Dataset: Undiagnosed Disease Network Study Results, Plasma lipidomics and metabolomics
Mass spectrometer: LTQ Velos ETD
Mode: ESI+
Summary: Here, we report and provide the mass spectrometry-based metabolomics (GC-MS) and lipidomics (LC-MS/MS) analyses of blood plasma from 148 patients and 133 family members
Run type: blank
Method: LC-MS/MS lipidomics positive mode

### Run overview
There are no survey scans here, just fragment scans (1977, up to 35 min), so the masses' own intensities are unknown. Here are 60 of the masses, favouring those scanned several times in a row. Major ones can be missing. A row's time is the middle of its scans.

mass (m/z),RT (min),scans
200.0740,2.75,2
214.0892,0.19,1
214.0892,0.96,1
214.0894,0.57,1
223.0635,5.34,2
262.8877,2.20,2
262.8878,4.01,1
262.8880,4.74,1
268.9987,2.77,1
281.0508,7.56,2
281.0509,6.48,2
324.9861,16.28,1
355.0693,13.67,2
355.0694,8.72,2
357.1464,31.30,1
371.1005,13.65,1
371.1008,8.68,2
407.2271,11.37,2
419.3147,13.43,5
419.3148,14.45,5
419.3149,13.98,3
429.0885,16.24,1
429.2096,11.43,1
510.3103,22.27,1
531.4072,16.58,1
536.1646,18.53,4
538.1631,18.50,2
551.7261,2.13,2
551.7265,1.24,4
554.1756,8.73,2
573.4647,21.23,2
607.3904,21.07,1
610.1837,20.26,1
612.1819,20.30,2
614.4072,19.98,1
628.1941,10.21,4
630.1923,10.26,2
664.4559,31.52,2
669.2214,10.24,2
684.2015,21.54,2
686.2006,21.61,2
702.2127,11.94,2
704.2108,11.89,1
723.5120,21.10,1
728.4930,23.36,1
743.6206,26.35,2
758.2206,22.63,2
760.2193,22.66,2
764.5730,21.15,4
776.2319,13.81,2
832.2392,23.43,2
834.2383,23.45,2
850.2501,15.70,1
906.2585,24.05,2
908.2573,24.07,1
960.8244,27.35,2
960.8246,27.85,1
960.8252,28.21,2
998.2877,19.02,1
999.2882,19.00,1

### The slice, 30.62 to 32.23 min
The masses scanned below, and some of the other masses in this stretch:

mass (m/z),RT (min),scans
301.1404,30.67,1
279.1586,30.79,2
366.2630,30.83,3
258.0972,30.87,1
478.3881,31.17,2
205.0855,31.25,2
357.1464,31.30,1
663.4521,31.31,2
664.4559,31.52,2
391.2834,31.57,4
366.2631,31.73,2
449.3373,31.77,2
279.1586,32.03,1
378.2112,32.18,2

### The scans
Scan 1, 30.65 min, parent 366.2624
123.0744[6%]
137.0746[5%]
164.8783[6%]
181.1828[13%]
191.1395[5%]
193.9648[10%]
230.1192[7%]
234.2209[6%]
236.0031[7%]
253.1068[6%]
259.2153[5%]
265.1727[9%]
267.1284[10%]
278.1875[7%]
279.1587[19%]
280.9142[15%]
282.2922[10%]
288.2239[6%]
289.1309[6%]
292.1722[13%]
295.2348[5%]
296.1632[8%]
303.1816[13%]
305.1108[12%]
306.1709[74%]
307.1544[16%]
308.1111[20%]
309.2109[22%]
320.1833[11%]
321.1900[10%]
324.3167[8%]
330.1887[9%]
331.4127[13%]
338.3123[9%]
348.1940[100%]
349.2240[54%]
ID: Best ion formula, uncertain: C21H36NO4+. A better scan would help confirm this. Some main peaks are unassigned, so the spectrum may be mixed.

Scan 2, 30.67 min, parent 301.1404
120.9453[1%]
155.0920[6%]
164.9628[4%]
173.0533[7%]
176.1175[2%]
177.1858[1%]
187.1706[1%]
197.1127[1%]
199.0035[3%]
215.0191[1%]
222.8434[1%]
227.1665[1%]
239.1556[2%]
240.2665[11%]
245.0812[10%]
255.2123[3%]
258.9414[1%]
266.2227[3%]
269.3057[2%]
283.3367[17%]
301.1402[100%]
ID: Best ion formula, uncertain: C16H22NaO4+. A better scan would help confirm this.

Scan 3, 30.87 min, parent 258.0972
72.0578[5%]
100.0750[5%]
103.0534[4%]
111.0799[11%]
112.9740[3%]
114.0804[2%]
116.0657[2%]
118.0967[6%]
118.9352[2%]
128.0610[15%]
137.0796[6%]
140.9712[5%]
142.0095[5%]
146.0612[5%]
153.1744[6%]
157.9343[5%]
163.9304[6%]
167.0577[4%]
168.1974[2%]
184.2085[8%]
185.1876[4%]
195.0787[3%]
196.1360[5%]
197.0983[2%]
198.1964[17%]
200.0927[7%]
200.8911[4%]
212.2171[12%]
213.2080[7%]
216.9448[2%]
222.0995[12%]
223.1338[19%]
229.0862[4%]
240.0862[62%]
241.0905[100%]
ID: Mass differences fit H2O to 240.0862. Low-mass fragments fit 118.0967 C4H12N3O+.

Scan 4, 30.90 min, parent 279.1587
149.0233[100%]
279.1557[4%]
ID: Likely formula C16H22O4 ([M+H]+, ion C16H23O4+). Confidence 0.83.
Ranked candidates for C16H22O4 [M+H]+: Diisobutyl phthalate, CC(C)COC(=O)c1ccccc1C(=O)OCC(C)C: 26%; Octyl hydrogen phthalate, CCCCCCCCOC(=O)c1ccccc1C(=O)O: 6%; Dibutyl phthalate, CCCCOC(=O)c1ccccc1C(=O)OCCCC: 6%; other: 62%
Fragment ions: m/z 279.1557 C16H23O4+ precursor; m/z 149.0233 C8H5O3+

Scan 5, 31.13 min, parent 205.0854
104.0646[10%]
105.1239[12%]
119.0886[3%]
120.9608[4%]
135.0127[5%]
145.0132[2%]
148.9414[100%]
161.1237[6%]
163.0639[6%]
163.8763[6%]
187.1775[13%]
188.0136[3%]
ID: Best ion formula, uncertain: C12H13O3+. A better scan would help confirm this. Some main peaks are unassigned, so the spectrum may be mixed.

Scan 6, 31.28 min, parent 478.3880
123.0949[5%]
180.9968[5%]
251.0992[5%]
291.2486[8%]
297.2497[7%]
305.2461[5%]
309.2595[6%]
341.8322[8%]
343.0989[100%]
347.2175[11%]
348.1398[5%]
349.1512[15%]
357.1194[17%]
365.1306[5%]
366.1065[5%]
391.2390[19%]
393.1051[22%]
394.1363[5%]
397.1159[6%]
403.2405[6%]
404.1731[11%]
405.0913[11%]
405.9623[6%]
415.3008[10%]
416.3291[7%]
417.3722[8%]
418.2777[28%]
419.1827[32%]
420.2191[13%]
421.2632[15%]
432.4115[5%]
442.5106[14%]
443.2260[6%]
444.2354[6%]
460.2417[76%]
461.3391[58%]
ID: Best ion formula, uncertain: C29H52NO4+. A better scan would help confirm this. Some main peaks are unassigned, so the spectrum may be mixed.

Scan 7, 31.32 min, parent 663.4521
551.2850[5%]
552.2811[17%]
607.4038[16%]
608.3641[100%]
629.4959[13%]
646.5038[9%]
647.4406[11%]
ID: Ion formula C42H64O4P+; adduct and structure open. A better scan would help confirm this. Some main peaks are unassigned, so the spectrum may be mixed.

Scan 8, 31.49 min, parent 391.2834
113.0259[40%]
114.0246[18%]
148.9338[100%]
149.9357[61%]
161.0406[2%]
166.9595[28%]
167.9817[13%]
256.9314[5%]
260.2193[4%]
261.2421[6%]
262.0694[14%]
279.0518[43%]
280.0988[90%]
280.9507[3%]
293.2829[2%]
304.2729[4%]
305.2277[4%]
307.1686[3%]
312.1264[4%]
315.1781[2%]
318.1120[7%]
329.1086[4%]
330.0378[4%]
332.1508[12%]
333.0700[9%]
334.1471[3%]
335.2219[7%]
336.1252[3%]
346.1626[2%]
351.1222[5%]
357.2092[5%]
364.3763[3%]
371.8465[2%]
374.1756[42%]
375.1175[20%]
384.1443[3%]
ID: Best ion formula, uncertain: C24H39O4+. A better scan would help confirm this. Some main peaks are unassigned, so the spectrum may be mixed.

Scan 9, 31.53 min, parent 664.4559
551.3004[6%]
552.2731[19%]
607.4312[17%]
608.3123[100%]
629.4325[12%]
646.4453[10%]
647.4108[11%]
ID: Ion formula C42H64O4P+; adduct and structure open. The selected precursor is its M+1 isotope peak.

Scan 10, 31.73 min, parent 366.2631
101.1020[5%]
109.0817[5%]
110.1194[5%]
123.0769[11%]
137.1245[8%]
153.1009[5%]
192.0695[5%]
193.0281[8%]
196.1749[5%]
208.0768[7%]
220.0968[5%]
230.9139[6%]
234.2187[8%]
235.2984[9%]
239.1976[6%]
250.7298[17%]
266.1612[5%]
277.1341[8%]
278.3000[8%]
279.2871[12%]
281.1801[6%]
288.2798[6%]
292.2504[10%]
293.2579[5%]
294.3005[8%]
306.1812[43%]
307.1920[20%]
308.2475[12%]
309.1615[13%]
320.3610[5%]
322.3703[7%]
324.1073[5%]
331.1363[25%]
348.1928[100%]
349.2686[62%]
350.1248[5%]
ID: Ion formula C21H36NO4+; adduct and structure open. A better scan would help confirm this. Some main peaks are unassigned, so the spectrum may be mixed.

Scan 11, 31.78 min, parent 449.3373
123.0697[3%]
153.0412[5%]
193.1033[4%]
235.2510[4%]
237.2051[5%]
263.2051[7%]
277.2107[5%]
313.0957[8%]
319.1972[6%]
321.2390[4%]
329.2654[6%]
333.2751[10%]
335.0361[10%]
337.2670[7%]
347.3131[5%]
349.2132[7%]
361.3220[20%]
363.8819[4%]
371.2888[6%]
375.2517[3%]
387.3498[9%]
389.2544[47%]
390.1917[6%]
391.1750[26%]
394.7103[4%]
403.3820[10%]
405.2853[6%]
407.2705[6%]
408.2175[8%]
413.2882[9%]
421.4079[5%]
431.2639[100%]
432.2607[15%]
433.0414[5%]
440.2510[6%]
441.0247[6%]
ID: Best ion formula, uncertain: C26H45N2O4+. A better scan would help confirm this. Some main peaks are unassigned, so the spectrum may be mixed.

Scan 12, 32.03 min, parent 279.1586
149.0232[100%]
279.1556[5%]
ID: Likely formula C16H22O4 ([M+H]+, ion C16H23O4+). Confidence 0.85.
Ranked candidates for C16H22O4 [M+H]+: Dibutyl phthalate, CCCCOC(=O)c1ccccc1C(=O)OCCCC: 26%; Octyl hydrogen phthalate, CCCCCCCCOC(=O)c1ccccc1C(=O)O: 6%; Diisobutyl phthalate, CC(C)COC(=O)c1ccccc1C(=O)OCC(C)C: 6%; other: 62%
Fragment ions: m/z 149.0232 C8H5O3+

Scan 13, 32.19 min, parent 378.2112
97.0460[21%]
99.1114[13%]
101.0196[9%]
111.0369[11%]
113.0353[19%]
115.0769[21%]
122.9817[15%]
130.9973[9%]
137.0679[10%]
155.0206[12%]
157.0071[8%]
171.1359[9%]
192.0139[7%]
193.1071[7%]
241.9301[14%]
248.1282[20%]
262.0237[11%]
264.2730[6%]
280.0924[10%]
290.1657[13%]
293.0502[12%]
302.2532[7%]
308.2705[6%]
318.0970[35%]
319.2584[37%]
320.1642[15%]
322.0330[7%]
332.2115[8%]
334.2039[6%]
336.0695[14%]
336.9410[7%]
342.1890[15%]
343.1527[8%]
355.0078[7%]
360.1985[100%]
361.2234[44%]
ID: Best ion formula, uncertain: C17H32NO8+. A better scan would help confirm this. Some main peaks are unassigned, so the spectrum may be mixed.

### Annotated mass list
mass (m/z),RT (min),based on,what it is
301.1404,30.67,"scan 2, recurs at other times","tentatively C16H22NaO4+ (perhaps background, or a peak's tail)"
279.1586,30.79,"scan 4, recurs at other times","probably C16H22O4 [M+H]+ (perhaps background, or a peak's tail)"
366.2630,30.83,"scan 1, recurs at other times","tentatively C21H36NO4+ (the spectrum may be mixed) (perhaps background, or a peak's tail)"
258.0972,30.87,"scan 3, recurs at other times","unassigned (perhaps background, or a peak's tail)"
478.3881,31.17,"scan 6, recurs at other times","tentatively C29H52NO4+ (the spectrum may be mixed) (perhaps background, or a peak's tail)"
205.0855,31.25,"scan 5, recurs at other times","tentatively C12H13O3+ (the spectrum may be mixed) (perhaps background, or a peak's tail)"
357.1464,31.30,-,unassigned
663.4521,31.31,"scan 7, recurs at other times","probably C42H64O4P+ (the spectrum may be mixed) (perhaps background, or a peak's tail)"
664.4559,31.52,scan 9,perhaps an isotope peak of C42H64O4P+
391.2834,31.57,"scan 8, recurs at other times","tentatively C24H39O4+ (the spectrum may be mixed) (perhaps background, or a peak's tail)"
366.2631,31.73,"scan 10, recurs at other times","probably C21H36NO4+ (the spectrum may be mixed) (perhaps background, or a peak's tail)"
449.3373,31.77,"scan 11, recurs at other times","tentatively C26H45N2O4+ (the spectrum may be mixed) (perhaps background, or a peak's tail)"
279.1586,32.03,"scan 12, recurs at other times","probably C16H22O4 [M+H]+ (perhaps background, or a peak's tail)"
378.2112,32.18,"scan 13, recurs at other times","tentatively C17H32NO8+ (the spectrum may be mixed) (perhaps background, or a peak's tail)"